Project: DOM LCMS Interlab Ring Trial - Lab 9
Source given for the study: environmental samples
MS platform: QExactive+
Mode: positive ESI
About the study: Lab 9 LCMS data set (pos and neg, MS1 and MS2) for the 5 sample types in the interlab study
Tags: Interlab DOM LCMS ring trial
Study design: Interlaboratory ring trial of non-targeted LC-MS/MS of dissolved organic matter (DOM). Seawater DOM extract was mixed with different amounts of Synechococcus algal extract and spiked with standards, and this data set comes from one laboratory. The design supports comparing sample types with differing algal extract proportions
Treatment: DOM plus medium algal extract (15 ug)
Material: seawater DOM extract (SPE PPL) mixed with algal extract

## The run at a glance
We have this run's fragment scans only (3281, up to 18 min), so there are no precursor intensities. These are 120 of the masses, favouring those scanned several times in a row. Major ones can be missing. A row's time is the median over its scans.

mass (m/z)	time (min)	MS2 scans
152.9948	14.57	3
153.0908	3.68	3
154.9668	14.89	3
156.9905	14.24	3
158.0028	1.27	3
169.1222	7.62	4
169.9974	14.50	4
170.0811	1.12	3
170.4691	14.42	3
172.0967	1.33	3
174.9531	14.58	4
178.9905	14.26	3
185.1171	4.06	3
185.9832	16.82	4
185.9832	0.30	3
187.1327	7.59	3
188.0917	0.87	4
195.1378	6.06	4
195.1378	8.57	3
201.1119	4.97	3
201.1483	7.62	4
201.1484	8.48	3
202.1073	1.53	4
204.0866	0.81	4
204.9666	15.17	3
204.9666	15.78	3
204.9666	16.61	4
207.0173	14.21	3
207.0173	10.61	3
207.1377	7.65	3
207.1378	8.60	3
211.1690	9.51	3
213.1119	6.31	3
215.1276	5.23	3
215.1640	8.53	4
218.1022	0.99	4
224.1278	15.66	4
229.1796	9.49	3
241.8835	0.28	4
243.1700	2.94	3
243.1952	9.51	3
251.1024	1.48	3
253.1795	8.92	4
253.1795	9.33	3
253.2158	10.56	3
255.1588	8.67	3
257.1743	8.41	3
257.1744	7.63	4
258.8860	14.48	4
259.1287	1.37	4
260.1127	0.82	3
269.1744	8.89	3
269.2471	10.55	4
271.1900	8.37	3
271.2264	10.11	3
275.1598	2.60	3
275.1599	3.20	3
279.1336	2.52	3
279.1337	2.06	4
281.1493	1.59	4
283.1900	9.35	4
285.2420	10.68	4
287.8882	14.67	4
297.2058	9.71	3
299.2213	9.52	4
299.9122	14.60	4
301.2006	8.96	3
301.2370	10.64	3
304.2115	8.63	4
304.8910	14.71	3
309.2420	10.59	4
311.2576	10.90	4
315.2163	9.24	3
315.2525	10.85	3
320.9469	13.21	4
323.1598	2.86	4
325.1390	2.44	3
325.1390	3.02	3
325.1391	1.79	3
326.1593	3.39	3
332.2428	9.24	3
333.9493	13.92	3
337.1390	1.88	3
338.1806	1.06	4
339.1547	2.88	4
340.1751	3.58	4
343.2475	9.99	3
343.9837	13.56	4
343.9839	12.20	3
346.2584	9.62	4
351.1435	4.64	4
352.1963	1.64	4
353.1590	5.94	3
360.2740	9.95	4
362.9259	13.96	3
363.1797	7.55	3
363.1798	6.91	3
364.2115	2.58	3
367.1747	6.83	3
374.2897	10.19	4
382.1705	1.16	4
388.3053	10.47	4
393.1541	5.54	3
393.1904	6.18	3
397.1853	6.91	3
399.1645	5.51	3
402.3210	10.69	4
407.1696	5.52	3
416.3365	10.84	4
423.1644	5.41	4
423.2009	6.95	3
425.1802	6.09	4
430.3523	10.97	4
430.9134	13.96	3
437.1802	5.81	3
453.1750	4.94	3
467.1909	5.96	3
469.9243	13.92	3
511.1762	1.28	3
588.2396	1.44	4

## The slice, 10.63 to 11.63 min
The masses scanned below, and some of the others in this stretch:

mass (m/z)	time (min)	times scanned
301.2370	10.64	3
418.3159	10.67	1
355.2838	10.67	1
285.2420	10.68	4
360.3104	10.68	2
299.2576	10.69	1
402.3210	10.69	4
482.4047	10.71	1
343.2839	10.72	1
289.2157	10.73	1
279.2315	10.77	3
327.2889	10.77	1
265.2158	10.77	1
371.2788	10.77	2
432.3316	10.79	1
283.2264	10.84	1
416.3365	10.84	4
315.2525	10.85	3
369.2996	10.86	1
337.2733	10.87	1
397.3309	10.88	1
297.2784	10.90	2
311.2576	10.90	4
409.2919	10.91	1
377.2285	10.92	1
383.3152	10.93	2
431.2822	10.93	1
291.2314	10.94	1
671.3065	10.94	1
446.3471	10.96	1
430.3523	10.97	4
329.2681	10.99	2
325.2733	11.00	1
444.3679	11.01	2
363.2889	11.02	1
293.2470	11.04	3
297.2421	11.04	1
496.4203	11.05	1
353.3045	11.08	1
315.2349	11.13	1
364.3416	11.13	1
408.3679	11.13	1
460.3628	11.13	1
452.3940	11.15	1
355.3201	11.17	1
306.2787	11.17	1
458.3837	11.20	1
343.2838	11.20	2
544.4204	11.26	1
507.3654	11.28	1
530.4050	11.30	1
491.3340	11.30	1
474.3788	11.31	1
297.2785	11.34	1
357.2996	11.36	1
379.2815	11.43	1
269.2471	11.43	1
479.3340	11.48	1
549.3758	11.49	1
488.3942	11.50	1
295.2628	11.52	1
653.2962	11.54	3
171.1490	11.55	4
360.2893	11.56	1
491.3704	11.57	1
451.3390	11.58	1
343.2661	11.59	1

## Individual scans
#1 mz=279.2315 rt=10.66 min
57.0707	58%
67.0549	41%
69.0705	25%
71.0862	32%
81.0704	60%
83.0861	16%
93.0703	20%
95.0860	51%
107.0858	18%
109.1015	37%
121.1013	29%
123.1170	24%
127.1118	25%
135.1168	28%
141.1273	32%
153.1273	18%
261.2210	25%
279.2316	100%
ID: Composition C18H31O2+; not identified further. Estimated probability 1.00.
Peaks:
  279.2316 = C18H31O2+ precursor
  261.2210 = C18H29O+ (loss of H2O)
  153.1273 = C10H17O+ (loss of C8H14O)
  141.1273 = C9H17O+ (loss of C9H14O)
  135.1168 = C10H15+ (loss of C8H16O2)
  127.1118 = C8H15O+ (loss of C10H16O)
  123.1170 = C9H15+ (loss of C9H16O2)
  121.1013 = C9H13+ (loss of C9H18O2)
  109.1015 = C8H13+ (loss of C10H18O2)
  107.0858 = C8H11+ (loss of C10H20O2)
  95.0860 = C7H11+ (loss of C11H20O2)
  93.0703 = C7H9+ (loss of C11H22O2)
  83.0861 = C6H11+ (loss of C12H20O2)
  81.0704 = C6H9+ (loss of C12H22O2)
  71.0862 = C5H11+
  69.0705 = C5H9+
  67.0549 = C5H7+
  57.0707 = C4H9+

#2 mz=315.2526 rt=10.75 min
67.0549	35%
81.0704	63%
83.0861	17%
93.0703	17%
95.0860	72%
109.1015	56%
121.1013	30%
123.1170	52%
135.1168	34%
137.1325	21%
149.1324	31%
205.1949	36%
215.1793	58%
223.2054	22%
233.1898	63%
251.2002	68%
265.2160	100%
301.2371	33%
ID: Likely formula C18H34O4 ([M+H]+, ion C18H35O4+). Estimated probability 0.96.
Peaks:
  301.2371 = C17H33O4+ (loss of CH2)
  265.2160 = C17H29O2+
  251.2002 = C16H27O2+
  233.1898 = C16H25O+
  223.2054 = C15H27O+ (loss of C3H8O3)
  215.1793 = C16H23+
  205.1949 = C15H25+
  149.1324 = C11H17+
  137.1325 = C10H17+ (loss of C8H18O4)
  135.1168 = C10H15+
  123.1170 = C9H15+ (loss of C9H20O4)
  121.1013 = C9H13+
  109.1015 = C8H13+
  95.0860 = C7H11+
  93.0703 = C7H9+
  83.0861 = C6H11+
  81.0704 = C6H9+
  67.0549 = C5H7+

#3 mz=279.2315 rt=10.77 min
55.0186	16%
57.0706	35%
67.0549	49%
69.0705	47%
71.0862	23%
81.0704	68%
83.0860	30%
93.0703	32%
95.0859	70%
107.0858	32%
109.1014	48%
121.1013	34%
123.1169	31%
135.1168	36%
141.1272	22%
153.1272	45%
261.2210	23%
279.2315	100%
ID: Appears at about the same time as scan 2, and together they fit one molecule, C18H34O4, as [M+H]+ there and [M+H-2H2O]+ here. That would make the ion C18H31O2+.
Peaks:
  279.2315 = C18H31O2+ precursor
  261.2210 = C18H29O+ (loss of H2O)
  153.1272 = C10H17O+ (loss of C8H14O)
  141.1272 = C9H17O+ (loss of C9H14O)
  135.1168 = C10H15+ (loss of C8H16O2)
  123.1169 = C9H15+ (loss of C9H16O2)
  121.1013 = C9H13+ (loss of C9H18O2)
  109.1014 = C8H13+ (loss of C10H18O2)
  107.0858 = C8H11+ (loss of C10H20O2)
  95.0859 = C7H11+ (loss of C11H20O2)
  93.0703 = C7H9+ (loss of C11H22O2)
  83.0860 = C6H11+ (loss of C12H20O2)
  81.0704 = C6H9+ (loss of C12H22O2)
  71.0862 = C5H11+
  69.0705 = C5H9+
  67.0549 = C5H7+
  57.0706 = C4H9+
  55.0186 = C3H3O+

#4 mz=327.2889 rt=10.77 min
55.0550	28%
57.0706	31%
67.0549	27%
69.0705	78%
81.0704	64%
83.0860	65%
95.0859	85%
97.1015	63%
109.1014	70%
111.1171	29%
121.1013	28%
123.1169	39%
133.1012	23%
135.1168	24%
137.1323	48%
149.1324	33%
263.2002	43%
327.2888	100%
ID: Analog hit: FA 18:1 | [M+H]+ | delta +44.0262 | +C2H4O. 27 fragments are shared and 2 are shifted. Likely C20H38O3, observed as [M+H]+. The link is tentative.
Peaks:
  327.2888 = C20H39O3+ precursor
  149.1324 = C11H17+
  137.1323 = C10H17+ (loss of C10H22O3)
  135.1168 = C10H15+
  133.1012 = C10H13+
  123.1169 = C9H15+
  121.1013 = C9H13+
  111.1171 = C8H15+
  109.1014 = C8H13+
  97.1015 = C7H13+
  95.0859 = C7H11+
  83.0860 = C6H11+
  81.0704 = C6H9+
  69.0705 = C5H9+
  67.0549 = C5H7+
  57.0706 = C4H9+
  55.0550 = C4H7+

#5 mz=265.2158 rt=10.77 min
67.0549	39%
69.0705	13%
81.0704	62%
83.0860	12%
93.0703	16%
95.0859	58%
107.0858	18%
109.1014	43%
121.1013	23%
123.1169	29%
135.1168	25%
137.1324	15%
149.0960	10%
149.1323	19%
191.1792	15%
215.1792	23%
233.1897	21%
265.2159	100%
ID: Composition C17H29O2+; not identified further. Estimated probability 1.00.
Peaks:
  265.2159 = C17H29O2+ precursor
  233.1897 = C16H25O+ (loss of CH4O)
  215.1792 = C16H23+
  191.1792 = C14H23+ (loss of C3H6O2)
  149.1323 = C11H17+ (loss of C6H12O2)
  149.0960 = C10H13O+ (loss of C7H16O)
  137.1324 = C10H17+ (loss of C7H12O2)
  135.1168 = C10H15+ (loss of C7H14O2)
  123.1169 = C9H15+ (loss of C8H14O2)
  121.1013 = C9H13+ (loss of C8H16O2)
  109.1014 = C8H13+ (loss of C9H16O2)
  107.0858 = C8H11+ (loss of C9H18O2)
  95.0859 = C7H11+ (loss of C10H18O2)
  93.0703 = C7H9+ (loss of C10H20O2)
  83.0860 = C6H11+ (loss of C11H18O2)
  81.0704 = C6H9+ (loss of C11H20O2)
  69.0705 = C5H9+ (loss of C12H20O2)
  67.0549 = C5H7+ (loss of C12H22O2)

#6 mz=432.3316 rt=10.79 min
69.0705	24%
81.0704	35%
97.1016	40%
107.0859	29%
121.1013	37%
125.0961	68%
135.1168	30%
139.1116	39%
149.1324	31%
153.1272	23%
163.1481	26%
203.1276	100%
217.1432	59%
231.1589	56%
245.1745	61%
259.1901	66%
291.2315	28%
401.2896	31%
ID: Likely formula C23H42O6 ([M+NH4]+, ion C23H46NO6+). Estimated probability 0.95.
Peaks:
  401.2896 = C22H41O6+ (loss of CH5N)
  259.1901 = C14H27O4+ (loss of C9H19NO2)
  245.1745 = C13H25O4+ (loss of C10H21NO2)
  231.1589 = C12H23O4+
  217.1432 = C11H21O4+
  203.1276 = C10H19O4+
  163.1481 = C12H19+
  153.1272 = C10H17O+
  149.1324 = C11H17+
  139.1116 = C9H15O+
  135.1168 = C10H15+
  125.0961 = C8H13O+
  121.1013 = C9H13+
  107.0859 = C8H11+
  97.1016 = C7H13+
  81.0704 = C6H9+
  69.0705 = C5H9+

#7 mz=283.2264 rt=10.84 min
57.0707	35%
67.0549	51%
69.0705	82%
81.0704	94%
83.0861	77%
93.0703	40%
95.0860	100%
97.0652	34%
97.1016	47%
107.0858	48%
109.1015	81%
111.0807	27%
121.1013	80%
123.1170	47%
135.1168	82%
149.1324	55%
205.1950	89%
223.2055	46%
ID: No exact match. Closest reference: MG 16:1 ([M+H-H2O]+ 311.2581), shifted by -28.0313 (-C2H4). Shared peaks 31, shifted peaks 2. Ion formula C17H31O3+. The formula is firmer than the structure.
Peaks:
  149.1324 = C11H17+ (loss of C6H14O3)
  135.1168 = C10H15+ (loss of C7H16O3)
  123.1170 = C9H15+ (loss of C8H16O3)
  121.1013 = C9H13+ (loss of C8H18O3)
  111.0807 = C7H11O+ (loss of C10H20O2)
  109.1015 = C8H13+ (loss of C9H18O3)
  107.0858 = C8H11+ (loss of C9H20O3)
  97.1016 = C7H13+ (loss of C10H18O3)
  97.0652 = C6H9O+ (loss of C11H22O2)
  95.0860 = C7H11+ (loss of C10H20O3)
  93.0703 = C7H9+ (loss of C10H22O3)
  83.0861 = C6H11+
  81.0704 = C6H9+
  69.0705 = C5H9+
  67.0549 = C5H7+
  57.0707 = C4H9+

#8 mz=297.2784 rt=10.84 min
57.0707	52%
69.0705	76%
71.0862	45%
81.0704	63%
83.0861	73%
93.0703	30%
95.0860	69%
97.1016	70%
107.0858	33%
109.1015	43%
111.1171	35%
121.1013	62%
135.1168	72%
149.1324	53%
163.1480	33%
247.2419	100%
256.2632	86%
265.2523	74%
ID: Composition C19H37O2+; not identified further. Estimated probability 1.00. Likely class: Fatty Acyls.
Peaks:
  265.2523 = C18H33O+ (loss of CH4O)
  247.2419 = C18H31+
  163.1480 = C12H19+
  149.1324 = C11H17+
  135.1168 = C10H15+
  121.1013 = C9H13+
  111.1171 = C8H15+ (loss of C11H22O2)
  109.1015 = C8H13+ (loss of C11H24O2)
  107.0858 = C8H11+
  97.1016 = C7H13+
  95.0860 = C7H11+
  93.0703 = C7H9+
  83.0861 = C6H11+
  81.0704 = C6H9+
  71.0862 = C5H11+
  69.0705 = C5H9+
  57.0707 = C4H9+

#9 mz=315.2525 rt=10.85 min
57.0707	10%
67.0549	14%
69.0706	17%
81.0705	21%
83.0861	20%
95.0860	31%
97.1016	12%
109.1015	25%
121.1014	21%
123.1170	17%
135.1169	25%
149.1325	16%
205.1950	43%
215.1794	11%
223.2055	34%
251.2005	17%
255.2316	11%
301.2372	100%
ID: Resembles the [M+H]+ spectrum of MG 18:1 (m/z 357.2999); the precursor differs by -C3H6. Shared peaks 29, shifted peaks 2. Likely C18H34O4, observed as [M+H]+. The scaffold is a hypothesis.
Peaks:
  223.2055 = C15H27O+ (loss of C3H8O3)
  205.1950 = C15H25+
  149.1325 = C11H17+
  135.1169 = C10H15+
  123.1170 = C9H15+ (loss of C9H20O4)
  121.1014 = C9H13+
  109.1015 = C8H13+
  97.1016 = C7H13+
  95.0860 = C7H11+
  83.0861 = C6H11+
  81.0705 = C6H9+
  69.0706 = C5H9+
  67.0549 = C5H7+
  57.0707 = C4H9+

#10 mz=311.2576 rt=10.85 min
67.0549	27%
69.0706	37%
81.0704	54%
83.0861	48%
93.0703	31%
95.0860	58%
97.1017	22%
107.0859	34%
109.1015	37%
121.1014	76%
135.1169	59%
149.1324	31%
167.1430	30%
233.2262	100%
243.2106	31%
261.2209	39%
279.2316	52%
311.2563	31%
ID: Composition C19H35O3+; not identified further. Estimated probability 1.00.
Peaks:
  311.2563 = C19H35O3+ precursor
  279.2316 = C18H31O2+ (loss of CH4O)
  261.2209 = C18H29O+
  243.2106 = C18H27+
  233.2262 = C17H29+ (loss of C2H6O3)
  167.1430 = C11H19O+ (loss of C8H16O2)
  149.1324 = C11H17+ (loss of C8H18O3)
  135.1169 = C10H15+ (loss of C9H20O3)
  121.1014 = C9H13+ (loss of C10H22O3)
  109.1015 = C8H13+
  107.0859 = C8H11+
  97.1017 = C7H13+
  95.0860 = C7H11+
  93.0703 = C7H9+
  83.0861 = C6H11+
  81.0704 = C6H9+
  69.0706 = C5H9+
  67.0549 = C5H7+

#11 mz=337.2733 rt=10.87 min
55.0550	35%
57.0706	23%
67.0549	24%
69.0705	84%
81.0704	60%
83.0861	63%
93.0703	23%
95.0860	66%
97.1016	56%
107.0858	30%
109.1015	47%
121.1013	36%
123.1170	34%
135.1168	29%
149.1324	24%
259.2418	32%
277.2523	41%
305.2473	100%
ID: Composition C21H37O3+; not identified further. Estimated probability 0.99.
Peaks:
  305.2473 = C20H33O2+ (loss of CH4O)
  277.2523 = C19H33O+ (loss of C2H4O2)
  259.2418 = C19H31+ (loss of C2H6O3)
  149.1324 = C11H17+ (loss of C10H20O3)
  135.1168 = C10H15+
  123.1170 = C9H15+
  121.1013 = C9H13+
  109.1015 = C8H13+
  107.0858 = C8H11+
  97.1016 = C7H13+
  95.0860 = C7H11+
  93.0703 = C7H9+
  83.0861 = C6H11+
  81.0704 = C6H9+
  69.0705 = C5H9+
  67.0549 = C5H7+
  57.0706 = C4H9+
  55.0550 = C4H7+

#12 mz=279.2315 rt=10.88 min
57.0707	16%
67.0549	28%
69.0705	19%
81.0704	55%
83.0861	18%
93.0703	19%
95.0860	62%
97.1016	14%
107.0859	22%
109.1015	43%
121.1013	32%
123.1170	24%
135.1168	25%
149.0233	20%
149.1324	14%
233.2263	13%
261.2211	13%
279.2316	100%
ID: Comes out with scan 2, and together they fit one molecule, C18H34O4, as [M+H]+ there and [M+H-2H2O]+ here. So this ion is probably C18H31O2+.
Peaks:
  279.2316 = C18H31O2+ precursor
  261.2211 = C18H29O+ (loss of H2O)
  233.2263 = C17H29+ (loss of CH2O2)
  149.1324 = C11H17+ (loss of C7H14O2)
  135.1168 = C10H15+ (loss of C8H16O2)
  123.1170 = C9H15+ (loss of C9H16O2)
  121.1013 = C9H13+ (loss of C9H18O2)
  109.1015 = C8H13+ (loss of C10H18O2)
  107.0859 = C8H11+ (loss of C10H20O2)
  97.1016 = C7H13+ (loss of C11H18O2)
  95.0860 = C7H11+ (loss of C11H20O2)
  93.0703 = C7H9+ (loss of C11H22O2)
  83.0861 = C6H11+ (loss of C12H20O2)
  81.0704 = C6H9+ (loss of C12H22O2)
  69.0705 = C5H9+
  67.0549 = C5H7+
  57.0707 = C4H9+

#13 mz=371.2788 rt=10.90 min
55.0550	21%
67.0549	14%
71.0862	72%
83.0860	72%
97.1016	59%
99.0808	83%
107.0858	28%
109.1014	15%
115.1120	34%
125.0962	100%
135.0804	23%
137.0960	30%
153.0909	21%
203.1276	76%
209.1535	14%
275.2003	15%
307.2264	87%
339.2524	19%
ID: Likely formula C21H38O5 ([M+H]+, ion C21H39O5+). Estimated probability 0.97. Likely class: Fatty Acyls.
Peaks:
  275.2003 = C18H27O2+
  209.1535 = C13H21O2+ (loss of C8H18O3)
  203.1276 = C10H19O4+ (loss of C11H20O)
  153.0909 = C9H13O2+
  137.0960 = C9H13O+
  135.0804 = C9H11O+
  125.0962 = C8H13O+
  115.1120 = C7H15O+
  109.1014 = C8H13+
  107.0858 = C8H11+
  99.0808 = C6H11O+
  97.1016 = C7H13+
  83.0860 = C6H11+
  71.0862 = C5H11+
  67.0549 = C5H7+
  55.0550 = C4H7+

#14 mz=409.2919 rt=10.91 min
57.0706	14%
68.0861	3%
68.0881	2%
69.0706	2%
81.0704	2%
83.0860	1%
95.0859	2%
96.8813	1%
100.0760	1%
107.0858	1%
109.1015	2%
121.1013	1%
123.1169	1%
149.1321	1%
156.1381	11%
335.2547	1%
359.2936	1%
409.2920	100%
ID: Likely formula C22H42O5 ([M+Na]+, ion C22H42NaO5+). Estimated probability 0.91. Likely class: Fatty Acyls. Another ion of the same compound would help confirm this.
Peaks:
  409.2920 = C22H42NaO5+ precursor
  149.1321 = C11H17+
  123.1169 = C9H15+
  121.1013 = C9H13+
  109.1015 = C8H13+
  107.0858 = C8H11+
  95.0859 = C7H11+
  83.0860 = C6H11+
  81.0704 = C6H9+
  69.0706 = C5H9+
  57.0706 = C4H9+

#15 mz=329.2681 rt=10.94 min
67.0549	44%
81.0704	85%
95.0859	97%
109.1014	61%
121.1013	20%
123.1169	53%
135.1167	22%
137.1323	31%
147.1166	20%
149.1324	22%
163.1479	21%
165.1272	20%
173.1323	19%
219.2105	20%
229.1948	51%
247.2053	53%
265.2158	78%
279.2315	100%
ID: Likely formula C19H36O4 ([M+H]+, ion C19H37O4+). Estimated probability 0.91.
Peaks:
  247.2053 = C17H27O+
  229.1948 = C17H25+
  219.2105 = C16H27+
  173.1323 = C13H17+
  165.1272 = C11H17O+
  163.1479 = C12H19+
  149.1324 = C11H17+
  147.1166 = C11H15+
  137.1323 = C10H17+ (loss of C9H20O4)
  135.1167 = C10H15+
  123.1169 = C9H15+
  121.1013 = C9H13+
  109.1014 = C8H13+
  95.0859 = C7H11+
  81.0704 = C6H9+
  67.0549 = C5H7+

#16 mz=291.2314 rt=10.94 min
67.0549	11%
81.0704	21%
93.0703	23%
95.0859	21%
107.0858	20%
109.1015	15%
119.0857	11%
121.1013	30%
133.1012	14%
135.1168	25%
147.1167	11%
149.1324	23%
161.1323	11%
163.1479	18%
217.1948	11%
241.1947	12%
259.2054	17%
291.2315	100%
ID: Composition C19H31O2+; not identified further. Estimated probability 1.00. Likely class: Fatty Acyls.
Peaks:
  291.2315 = C19H31O2+ precursor
  259.2054 = C18H27O+ (loss of CH4O)
  241.1947 = C18H25+
  217.1948 = C16H25+ (loss of C3H6O2)
  163.1479 = C12H19+ (loss of C7H12O2)
  161.1323 = C12H17+ (loss of C7H14O2)
  149.1324 = C11H17+ (loss of C8H14O2)
  147.1167 = C11H15+ (loss of C8H16O2)
  135.1168 = C10H15+ (loss of C9H16O2)
  133.1012 = C10H13+ (loss of C9H18O2)
  121.1013 = C9H13+ (loss of C10H18O2)
  119.0857 = C9H11+ (loss of C10H20O2)
  109.1015 = C8H13+ (loss of C11H18O2)
  107.0858 = C8H11+ (loss of C11H20O2)
  95.0859 = C7H11+ (loss of C12H20O2)
  93.0703 = C7H9+ (loss of C12H22O2)
  81.0704 = C6H9+
  67.0549 = C5H7+

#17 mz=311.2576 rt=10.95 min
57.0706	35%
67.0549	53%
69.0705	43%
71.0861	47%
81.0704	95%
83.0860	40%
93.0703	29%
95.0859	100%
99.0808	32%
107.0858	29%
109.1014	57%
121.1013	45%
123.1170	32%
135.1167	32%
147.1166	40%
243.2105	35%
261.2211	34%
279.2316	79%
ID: Composition C19H35O3+; not identified further. Estimated probability 1.00.
Peaks:
  279.2316 = C18H31O2+ (loss of CH4O)
  261.2211 = C18H29O+
  243.2105 = C18H27+
  147.1166 = C11H15+
  135.1167 = C10H15+ (loss of C9H20O3)
  123.1170 = C9H15+ (loss of C10H20O3)
  121.1013 = C9H13+ (loss of C10H22O3)
  109.1014 = C8H13+
  107.0858 = C8H11+
  99.0808 = C6H11O+
  95.0859 = C7H11+
  93.0703 = C7H9+
  83.0860 = C6H11+
  81.0704 = C6H9+
  71.0861 = C5H11+
  69.0705 = C5H9+
  67.0549 = C5H7+
  57.0706 = C4H9+

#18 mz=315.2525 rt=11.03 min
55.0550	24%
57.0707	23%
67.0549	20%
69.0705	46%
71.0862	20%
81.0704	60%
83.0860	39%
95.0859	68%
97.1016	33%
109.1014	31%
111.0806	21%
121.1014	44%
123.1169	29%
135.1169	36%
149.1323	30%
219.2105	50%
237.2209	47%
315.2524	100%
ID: Likely formula C18H34O4 ([M+H]+, ion C18H35O4+). Estimated probability 0.96.
Peaks:
  315.2524 = C18H35O4+ precursor
  237.2209 = C16H29O+ (loss of C2H6O3)
  219.2105 = C16H27+
  149.1323 = C11H17+
  135.1169 = C10H15+
  123.1169 = C9H15+ (loss of C9H20O4)
  121.1014 = C9H13+
  111.0806 = C7H11O+
  109.1014 = C8H13+
  97.1016 = C7H13+
  95.0859 = C7H11+
  83.0860 = C6H11+
  81.0704 = C6H9+
  71.0862 = C5H11+
  69.0705 = C5H9+
  67.0549 = C5H7+
  57.0707 = C4H9+
  55.0550 = C4H7+

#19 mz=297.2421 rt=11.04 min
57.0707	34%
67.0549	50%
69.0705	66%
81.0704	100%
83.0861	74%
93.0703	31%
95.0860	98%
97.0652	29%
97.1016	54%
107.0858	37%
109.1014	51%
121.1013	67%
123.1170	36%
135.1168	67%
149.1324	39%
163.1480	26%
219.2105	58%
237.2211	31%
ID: Composition C18H33O3+; not identified further. Estimated probability 1.00.
Peaks:
  237.2211 = C16H29O+ (loss of C2H4O2)
  219.2105 = C16H27+ (loss of C2H6O3)
  163.1480 = C12H19+ (loss of C6H14O3)
  149.1324 = C11H17+ (loss of C7H16O3)
  135.1168 = C10H15+ (loss of C8H18O3)
  123.1170 = C9H15+ (loss of C9H18O3)
  121.1013 = C9H13+ (loss of C9H20O3)
  109.1014 = C8H13+ (loss of C10H20O3)
  107.0858 = C8H11+ (loss of C10H22O3)
  97.1016 = C7H13+
  97.0652 = C6H9O+
  95.0860 = C7H11+
  93.0703 = C7H9+
  83.0861 = C6H11+
  81.0704 = C6H9+
  69.0705 = C5H9+
  67.0549 = C5H7+
  57.0707 = C4H9+

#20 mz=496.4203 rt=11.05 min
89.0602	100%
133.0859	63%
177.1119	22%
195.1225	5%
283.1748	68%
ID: Likely formula C26H54O7 ([M+NH4]+, ion C26H58NO7+). Estimated probability 0.91. Likely class: Organooxygen compounds.
Peaks:
  195.1225 = C8H19O5+

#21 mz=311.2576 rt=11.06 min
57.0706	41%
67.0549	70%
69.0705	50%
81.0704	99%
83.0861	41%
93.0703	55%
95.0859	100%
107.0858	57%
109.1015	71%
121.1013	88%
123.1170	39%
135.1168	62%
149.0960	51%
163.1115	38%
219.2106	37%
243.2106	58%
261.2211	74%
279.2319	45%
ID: Composition C19H35O3+; not identified further. Estimated probability 1.00.
Peaks:
  279.2319 = C18H31O2+ (loss of CH4O)
  261.2211 = C18H29O+
  243.2106 = C18H27+
  219.2106 = C16H27+ (loss of C3H8O3)
  163.1115 = C11H15O+
  149.0960 = C10H13O+
  135.1168 = C10H15+ (loss of C9H20O3)
  123.1170 = C9H15+ (loss of C10H20O3)
  121.1013 = C9H13+ (loss of C10H22O3)
  109.1015 = C8H13+
  107.0858 = C8H11+
  95.0859 = C7H11+
  93.0703 = C7H9+
  83.0861 = C6H11+
  81.0704 = C6H9+
  69.0705 = C5H9+
  67.0549 = C5H7+
  57.0706 = C4H9+

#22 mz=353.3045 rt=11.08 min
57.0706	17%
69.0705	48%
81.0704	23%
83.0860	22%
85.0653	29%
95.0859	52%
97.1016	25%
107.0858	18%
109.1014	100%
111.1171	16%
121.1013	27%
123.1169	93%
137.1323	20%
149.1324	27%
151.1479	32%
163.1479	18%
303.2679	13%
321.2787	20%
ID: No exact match. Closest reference: MG 16:1 ([M+H-H2O]+ 311.2581), shifted by +42.0470 (+C3H6). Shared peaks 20, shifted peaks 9. That gives C22H41O3+. Treat the relationship as a lead only.
Peaks:
  163.1479 = C12H19+ (loss of C10H22O3)
  151.1479 = C11H19+
  149.1324 = C11H17+
  137.1323 = C10H17+
  123.1169 = C9H15+
  121.1013 = C9H13+
  111.1171 = C8H15+
  109.1014 = C8H13+
  107.0858 = C8H11+
  97.1016 = C7H13+
  95.0859 = C7H11+
  85.0653 = C5H9O+
  83.0860 = C6H11+
  81.0704 = C6H9+
  69.0705 = C5H9+
  57.0706 = C4H9+

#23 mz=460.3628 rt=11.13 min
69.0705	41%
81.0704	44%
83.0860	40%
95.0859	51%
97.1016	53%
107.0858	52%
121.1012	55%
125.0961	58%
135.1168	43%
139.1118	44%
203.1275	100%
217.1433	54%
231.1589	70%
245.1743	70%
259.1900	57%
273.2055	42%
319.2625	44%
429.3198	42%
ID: Likely formula C25H46O6 ([M+NH4]+, ion C25H50NO6+). Estimated probability 0.90.
Peaks:
  231.1589 = C12H23O4+
  217.1433 = C11H21O4+
  203.1275 = C10H19O4+
  139.1118 = C9H15O+
  135.1168 = C10H15+
  125.0961 = C8H13O+
  121.1012 = C9H13+
  107.0858 = C8H11+
  97.1016 = C7H13+
  95.0859 = C7H11+
  83.0860 = C6H11+
  81.0704 = C6H9+
  69.0705 = C5H9+

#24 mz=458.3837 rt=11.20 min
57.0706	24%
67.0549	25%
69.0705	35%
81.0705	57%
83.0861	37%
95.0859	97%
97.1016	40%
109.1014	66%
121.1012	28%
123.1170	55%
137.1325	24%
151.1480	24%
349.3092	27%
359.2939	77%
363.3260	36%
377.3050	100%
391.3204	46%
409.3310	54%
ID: Likely formula C26H48O5 ([M+NH4]+, ion C26H52NO5+). Estimated probability 0.96.
Peaks:
  377.3050 = C24H41O3+
  363.3260 = C24H43O2+
  151.1480 = C11H19+
  137.1325 = C10H17+
  123.1170 = C9H15+
  121.1012 = C9H13+
  109.1014 = C8H13+
  97.1016 = C7H13+
  95.0859 = C7H11+
  83.0861 = C6H11+
  81.0705 = C6H9+
  69.0705 = C5H9+
  67.0549 = C5H7+
  57.0706 = C4H9+

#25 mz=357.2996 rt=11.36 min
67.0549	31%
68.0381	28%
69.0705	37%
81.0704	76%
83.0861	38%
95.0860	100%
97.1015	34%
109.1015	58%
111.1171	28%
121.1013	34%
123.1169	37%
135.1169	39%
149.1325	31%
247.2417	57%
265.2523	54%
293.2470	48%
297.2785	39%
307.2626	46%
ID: Likely formula C21H40O4 ([M+H]+, ion C21H41O4+). Estimated probability 0.95.
Peaks:
  297.2785 = C19H37O2+ (loss of C2H4O2)
  265.2523 = C18H33O+ (loss of C3H8O3)
  247.2417 = C18H31+
  149.1325 = C11H17+
  135.1169 = C10H15+
  123.1169 = C9H15+
  121.1013 = C9H13+
  111.1171 = C8H15+
  109.1015 = C8H13+
  97.1015 = C7H13+
  95.0860 = C7H11+
  83.0861 = C6H11+
  81.0704 = C6H9+
  69.0705 = C5H9+
  67.0549 = C5H7+

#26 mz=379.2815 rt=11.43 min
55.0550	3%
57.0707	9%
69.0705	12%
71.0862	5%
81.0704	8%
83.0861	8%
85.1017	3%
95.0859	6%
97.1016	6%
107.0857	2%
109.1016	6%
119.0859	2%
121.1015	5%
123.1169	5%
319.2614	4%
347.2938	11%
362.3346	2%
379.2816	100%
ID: Comes out with scan 25, and the two masses fit one molecule, C21H40O4, as [M+H]+ there and [M+Na]+ here. The ion is then C21H40NaO4+.
Peaks:
  379.2816 = C21H40NaO4+ precursor
  319.2614 = C19H36NaO2+ (loss of C2H4O2)
  123.1169 = C9H15+
  121.1015 = C9H13+
  119.0859 = C9H11+
  109.1016 = C8H13+
  107.0857 = C8H11+
  97.1016 = C7H13+
  95.0859 = C7H11+
  85.1017 = C6H13+
  83.0861 = C6H11+
  81.0704 = C6H9+
  71.0862 = C5H11+
  69.0705 = C5H9+
  57.0707 = C4H9+
  55.0550 = C4H7+

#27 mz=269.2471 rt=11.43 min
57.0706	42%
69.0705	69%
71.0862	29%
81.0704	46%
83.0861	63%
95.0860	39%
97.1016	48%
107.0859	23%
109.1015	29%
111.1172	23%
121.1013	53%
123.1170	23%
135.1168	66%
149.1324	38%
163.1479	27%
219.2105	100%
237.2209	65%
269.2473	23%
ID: Composition C17H33O2+; not identified further. Estimated probability 1.00. Likely class: Fatty Acyls.
Peaks:
  269.2473 = C17H33O2+ precursor
  237.2209 = C16H29O+ (loss of CH4O)
  219.2105 = C16H27+
  135.1168 = C10H15+
  123.1170 = C9H15+ (loss of C8H18O2)
  121.1013 = C9H13+
  111.1172 = C8H15+ (loss of C9H18O2)
  109.1015 = C8H13+ (loss of C9H20O2)
  107.0859 = C8H11+
  97.1016 = C7H13+ (loss of C10H20O2)
  95.0860 = C7H11+ (loss of C10H22O2)
  83.0861 = C6H11+ (loss of C11H22O2)
  81.0704 = C6H9+ (loss of C11H24O2)
  71.0862 = C5H11+ (loss of C12H22O2)
  69.0705 = C5H9+
  57.0706 = C4H9+

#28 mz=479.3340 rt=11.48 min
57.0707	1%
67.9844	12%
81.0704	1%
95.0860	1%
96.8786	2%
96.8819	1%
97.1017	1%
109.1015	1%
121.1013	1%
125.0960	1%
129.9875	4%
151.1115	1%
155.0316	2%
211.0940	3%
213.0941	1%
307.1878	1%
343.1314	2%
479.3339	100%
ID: Best ion formula, uncertain: C26H48NaO6+. Another ion of the same compound would help confirm this.

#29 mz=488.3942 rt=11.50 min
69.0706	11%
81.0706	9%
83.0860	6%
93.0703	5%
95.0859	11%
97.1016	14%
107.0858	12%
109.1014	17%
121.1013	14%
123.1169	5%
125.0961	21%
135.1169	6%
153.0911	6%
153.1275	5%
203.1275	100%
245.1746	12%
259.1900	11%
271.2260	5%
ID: Likely formula C27H50O6 ([M+NH4]+, ion C27H54NO6+). Estimated probability 0.96. Likely class: Fatty Acyls.
Peaks:
  245.1746 = C13H25O4+
  203.1275 = C10H19O4+
  153.1275 = C10H17O+
  153.0911 = C9H13O2+
  135.1169 = C10H15+
  125.0961 = C8H13O+
  123.1169 = C9H15+
  121.1013 = C9H13+
  109.1014 = C8H13+
  107.0858 = C8H11+
  97.1016 = C7H13+
  95.0859 = C7H11+
  93.0703 = C7H9+
  83.0860 = C6H11+
  81.0706 = C6H9+
  69.0706 = C5H9+

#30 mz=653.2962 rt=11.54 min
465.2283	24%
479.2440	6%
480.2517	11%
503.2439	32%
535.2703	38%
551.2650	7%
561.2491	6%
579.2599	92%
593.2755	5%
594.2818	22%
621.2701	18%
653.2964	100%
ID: Likely formula C37H40N4O7 ([M+H]+, ion C37H41N4O7+). Estimated probability 0.96. Likely class: Tetrapyrroles and derivatives.
Peaks:
  653.2964 = C37H41N4O7+ precursor
  579.2599 = C34H35N4O5+ (loss of C3H6O2)
Chance of each structure for C37H40N4O7 [M+H]+:
  C=Cc1c(C)c2cc3nc(c4c5nc(cc6[nH]c(cc1[nH]2)c(C)c6CC)C(C)=C5C(=O)OC4(OC)C(=O)OC)C(CCC(=O)OC)C3C (0.30)
  C=Cc1c2[nH]c(c1C)C=C1N=C(C(=C(O)C(=O)OC)C3=NC(=CC4=NC(=C2)C(C)=C4CC)C(C)=C3C(=O)OC)C(CCC(=O)OC)C1C (0.24)
  CCC1=C(C=O)c2cc3[nH]c(cc4nc(c5c6[nH]c(cc1n2)c(C)c6C(=O)C5(OC)C(=O)OC)C(CCC(=O)OC)C4C)c(C)c3CC (in silico) (0.03)
  other (0.43)

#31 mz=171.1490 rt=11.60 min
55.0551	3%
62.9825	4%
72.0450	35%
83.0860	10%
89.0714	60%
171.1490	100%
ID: Likely formula C9H18N2O ([M+H]+, ion C9H19N2O+). Estimated probability 0.90.
Peaks:
  171.1490 = C9H19N2O+ precursor
  89.0714 = C3H9N2O+ (loss of C6H10)
  83.0860 = C6H11+ (loss of C3H8N2O)
  72.0450 = C3H6NO+ (loss of C6H13N)
  55.0551 = C4H7+ (loss of C5H12N2O)
Chance of each structure for C9H18N2O [M+H]+:
  3-Cyclohexyl-1,1-dimethylurea, CN(C)C(=O)NC1CCCCC1 (0.28)
  other (0.72)

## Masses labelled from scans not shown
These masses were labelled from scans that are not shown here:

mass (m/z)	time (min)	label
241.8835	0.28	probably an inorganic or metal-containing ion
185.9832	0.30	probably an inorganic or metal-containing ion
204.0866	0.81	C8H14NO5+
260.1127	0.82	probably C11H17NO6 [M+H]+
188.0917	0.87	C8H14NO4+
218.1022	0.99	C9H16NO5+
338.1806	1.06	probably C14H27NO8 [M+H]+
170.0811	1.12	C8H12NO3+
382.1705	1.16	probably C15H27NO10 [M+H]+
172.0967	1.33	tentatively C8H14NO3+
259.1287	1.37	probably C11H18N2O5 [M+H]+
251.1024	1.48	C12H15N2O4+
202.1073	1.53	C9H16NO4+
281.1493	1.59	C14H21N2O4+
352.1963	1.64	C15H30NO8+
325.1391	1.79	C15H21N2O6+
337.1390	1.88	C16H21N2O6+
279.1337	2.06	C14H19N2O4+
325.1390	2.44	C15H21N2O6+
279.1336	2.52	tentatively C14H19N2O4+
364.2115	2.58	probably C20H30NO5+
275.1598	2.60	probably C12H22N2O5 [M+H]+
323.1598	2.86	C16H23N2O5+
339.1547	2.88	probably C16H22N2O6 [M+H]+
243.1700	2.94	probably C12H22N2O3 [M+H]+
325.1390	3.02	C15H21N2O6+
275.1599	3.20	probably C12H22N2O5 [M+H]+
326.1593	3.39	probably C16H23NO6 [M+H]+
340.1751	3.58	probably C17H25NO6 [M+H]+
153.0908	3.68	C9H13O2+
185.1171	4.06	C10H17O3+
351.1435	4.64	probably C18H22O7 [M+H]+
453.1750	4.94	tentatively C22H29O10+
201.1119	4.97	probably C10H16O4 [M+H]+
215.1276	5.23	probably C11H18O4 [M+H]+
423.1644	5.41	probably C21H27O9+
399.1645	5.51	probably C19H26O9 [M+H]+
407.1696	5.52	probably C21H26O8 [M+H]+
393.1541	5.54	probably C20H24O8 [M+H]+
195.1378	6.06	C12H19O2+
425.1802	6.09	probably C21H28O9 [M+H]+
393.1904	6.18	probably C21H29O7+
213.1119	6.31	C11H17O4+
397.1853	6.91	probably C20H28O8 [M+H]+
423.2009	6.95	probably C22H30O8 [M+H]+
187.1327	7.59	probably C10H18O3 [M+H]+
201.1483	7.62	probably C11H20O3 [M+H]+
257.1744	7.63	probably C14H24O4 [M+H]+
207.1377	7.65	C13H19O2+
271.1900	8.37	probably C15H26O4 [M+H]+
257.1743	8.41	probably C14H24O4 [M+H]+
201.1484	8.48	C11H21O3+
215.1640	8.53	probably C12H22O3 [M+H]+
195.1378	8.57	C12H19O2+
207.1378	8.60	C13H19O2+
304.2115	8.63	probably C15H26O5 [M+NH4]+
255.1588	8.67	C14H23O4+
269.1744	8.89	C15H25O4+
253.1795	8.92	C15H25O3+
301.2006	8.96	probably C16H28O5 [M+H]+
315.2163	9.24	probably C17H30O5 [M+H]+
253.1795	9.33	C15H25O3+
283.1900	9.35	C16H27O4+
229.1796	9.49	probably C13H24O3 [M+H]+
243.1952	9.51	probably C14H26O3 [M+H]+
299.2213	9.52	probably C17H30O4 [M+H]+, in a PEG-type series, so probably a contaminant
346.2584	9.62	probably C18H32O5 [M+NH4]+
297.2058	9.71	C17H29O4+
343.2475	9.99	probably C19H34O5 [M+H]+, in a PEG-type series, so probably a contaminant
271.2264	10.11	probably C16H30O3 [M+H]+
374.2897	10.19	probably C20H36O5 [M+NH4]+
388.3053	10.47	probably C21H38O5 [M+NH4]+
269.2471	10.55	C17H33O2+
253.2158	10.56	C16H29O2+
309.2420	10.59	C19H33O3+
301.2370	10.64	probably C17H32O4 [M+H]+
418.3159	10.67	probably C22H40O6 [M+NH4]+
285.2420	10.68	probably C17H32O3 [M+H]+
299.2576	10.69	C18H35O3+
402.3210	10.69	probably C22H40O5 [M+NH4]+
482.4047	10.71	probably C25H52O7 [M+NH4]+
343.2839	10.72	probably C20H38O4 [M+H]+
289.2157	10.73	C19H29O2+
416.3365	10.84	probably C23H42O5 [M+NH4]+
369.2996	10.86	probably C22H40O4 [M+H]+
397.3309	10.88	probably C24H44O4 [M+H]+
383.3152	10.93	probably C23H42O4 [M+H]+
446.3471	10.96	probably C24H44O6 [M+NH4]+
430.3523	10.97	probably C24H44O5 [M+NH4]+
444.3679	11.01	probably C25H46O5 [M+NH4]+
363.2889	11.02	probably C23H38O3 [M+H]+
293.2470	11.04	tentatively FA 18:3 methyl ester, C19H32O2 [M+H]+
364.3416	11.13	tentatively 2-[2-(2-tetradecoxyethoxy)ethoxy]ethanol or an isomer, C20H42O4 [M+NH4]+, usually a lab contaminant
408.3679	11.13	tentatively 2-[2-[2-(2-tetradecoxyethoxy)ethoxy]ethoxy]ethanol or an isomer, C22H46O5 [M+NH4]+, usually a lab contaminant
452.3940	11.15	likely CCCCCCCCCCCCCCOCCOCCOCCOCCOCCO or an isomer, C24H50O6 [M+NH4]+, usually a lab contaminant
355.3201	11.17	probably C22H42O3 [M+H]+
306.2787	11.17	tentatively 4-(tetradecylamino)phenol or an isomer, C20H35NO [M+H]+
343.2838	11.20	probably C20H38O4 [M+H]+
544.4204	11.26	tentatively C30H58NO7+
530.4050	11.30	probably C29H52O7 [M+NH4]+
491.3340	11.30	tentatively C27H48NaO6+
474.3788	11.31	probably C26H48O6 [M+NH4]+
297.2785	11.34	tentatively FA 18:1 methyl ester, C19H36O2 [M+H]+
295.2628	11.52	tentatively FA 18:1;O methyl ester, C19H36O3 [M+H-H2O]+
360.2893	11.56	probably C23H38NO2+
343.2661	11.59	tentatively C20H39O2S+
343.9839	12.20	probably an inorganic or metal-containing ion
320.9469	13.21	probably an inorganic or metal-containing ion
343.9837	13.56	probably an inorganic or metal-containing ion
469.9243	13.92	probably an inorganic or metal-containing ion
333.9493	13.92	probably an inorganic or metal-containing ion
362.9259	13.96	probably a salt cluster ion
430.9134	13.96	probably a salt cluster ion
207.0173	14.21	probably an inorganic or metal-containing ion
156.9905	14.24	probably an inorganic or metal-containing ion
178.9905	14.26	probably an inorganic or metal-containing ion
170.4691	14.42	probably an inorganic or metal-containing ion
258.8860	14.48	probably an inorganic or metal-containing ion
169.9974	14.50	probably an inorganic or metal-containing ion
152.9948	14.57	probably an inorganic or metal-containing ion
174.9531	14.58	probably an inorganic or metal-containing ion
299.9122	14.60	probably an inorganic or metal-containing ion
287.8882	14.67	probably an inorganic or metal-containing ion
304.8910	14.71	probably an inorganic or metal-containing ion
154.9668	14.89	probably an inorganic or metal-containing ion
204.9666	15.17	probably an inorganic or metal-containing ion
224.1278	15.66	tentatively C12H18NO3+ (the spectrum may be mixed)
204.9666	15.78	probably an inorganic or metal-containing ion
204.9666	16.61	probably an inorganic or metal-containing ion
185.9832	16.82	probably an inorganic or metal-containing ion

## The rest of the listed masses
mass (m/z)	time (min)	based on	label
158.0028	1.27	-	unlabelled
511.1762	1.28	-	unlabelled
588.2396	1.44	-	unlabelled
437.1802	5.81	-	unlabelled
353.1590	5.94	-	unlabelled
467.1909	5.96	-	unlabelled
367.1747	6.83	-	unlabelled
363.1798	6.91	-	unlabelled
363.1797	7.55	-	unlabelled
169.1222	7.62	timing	probably [M+H-H2O]+ of the molecule that gives 187.1327 (C10H18O3)
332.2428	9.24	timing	probably [M+NH4]+ of the molecule that gives 315.2163 (C17H30O5)
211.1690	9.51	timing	probably [M+H-H2O]+ of the molecule that gives 229.1796 (C13H24O3)
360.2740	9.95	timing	probably [M+NH4]+ of the molecule that gives 343.2475 (C19H34O5), in a PEG-type series, so probably a contaminant
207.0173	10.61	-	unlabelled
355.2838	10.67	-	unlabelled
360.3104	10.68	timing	probably [M+NH4]+ of the molecule that gives 343.2839 (C20H38O4)
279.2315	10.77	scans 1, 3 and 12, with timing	probably [M+H-2H2O]+ of the molecule that gives 315.2525 (C18H34O4)
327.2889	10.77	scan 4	probably C20H38O3 [M+H]+
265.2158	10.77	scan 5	C17H29O2+
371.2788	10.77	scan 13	probably C21H38O5 [M+H]+
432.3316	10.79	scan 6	probably C23H42O6 [M+NH4]+
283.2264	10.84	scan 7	C17H31O3+
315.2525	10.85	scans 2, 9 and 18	probably C18H34O4 [M+H]+
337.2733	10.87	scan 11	C21H37O3+
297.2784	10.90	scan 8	C19H37O2+
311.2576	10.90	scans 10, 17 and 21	C19H35O3+
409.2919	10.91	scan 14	probably C22H42O5 [M+Na]+
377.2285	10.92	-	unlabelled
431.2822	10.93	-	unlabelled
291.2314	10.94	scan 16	C19H31O2+
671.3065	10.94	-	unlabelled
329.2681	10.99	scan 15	probably C19H36O4 [M+H]+
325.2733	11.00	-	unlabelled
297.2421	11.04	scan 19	C18H33O3+
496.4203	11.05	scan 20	probably C26H54O7 [M+NH4]+
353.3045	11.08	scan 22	C22H41O3+
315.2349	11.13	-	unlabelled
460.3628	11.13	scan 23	probably C25H46O6 [M+NH4]+
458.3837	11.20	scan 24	probably C26H48O5 [M+NH4]+
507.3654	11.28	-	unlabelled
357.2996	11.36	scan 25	probably C21H40O4 [M+H]+
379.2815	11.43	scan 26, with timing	probably [M+Na]+ of the molecule that gives 357.2996 (C21H40O4)
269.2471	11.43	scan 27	C17H33O2+
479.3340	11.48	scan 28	tentatively C26H48NaO6+
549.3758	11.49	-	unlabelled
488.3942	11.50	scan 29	probably C27H50O6 [M+NH4]+
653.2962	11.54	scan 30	probably C37H40N4O7 [M+H]+
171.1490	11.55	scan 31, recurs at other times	probably C9H18N2O [M+H]+ (perhaps background, or a peak's tail)
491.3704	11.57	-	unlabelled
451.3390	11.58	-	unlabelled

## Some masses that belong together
- At 7.59 min, 2 masses probably come from one molecule, C10H18O3: 187.1327 [M+H]+ and 169.1222 [M+H-H2O]+.
- At 9.24 min, 2 masses probably come from one molecule, C17H30O5: 315.2163 [M+H]+ and 332.2428 [M+NH4]+.
- At 9.49 min, 2 masses probably come from one molecule, C13H24O3: 229.1796 [M+H]+ and 211.1690 [M+H-H2O]+.
- At 9.99 min, 2 masses probably come from one molecule, C19H34O5, in a PEG-type series, so probably a contaminant: 343.2475 [M+H]+ and 360.2740 [M+NH4]+.
- At 10.72 min, 2 masses probably come from one molecule, C20H38O4: 343.2839 [M+H]+ and 360.3104 [M+NH4]+.
- At 10.85 min, 2 masses probably come from one molecule, C18H34O4: 315.2525 [M+H]+ and 279.2315 [M+H-2H2O]+.
- At 11.36 min, 2 masses probably come from one molecule, C21H40O4: 357.2996 [M+H]+ and 379.2815 [M+Na]+.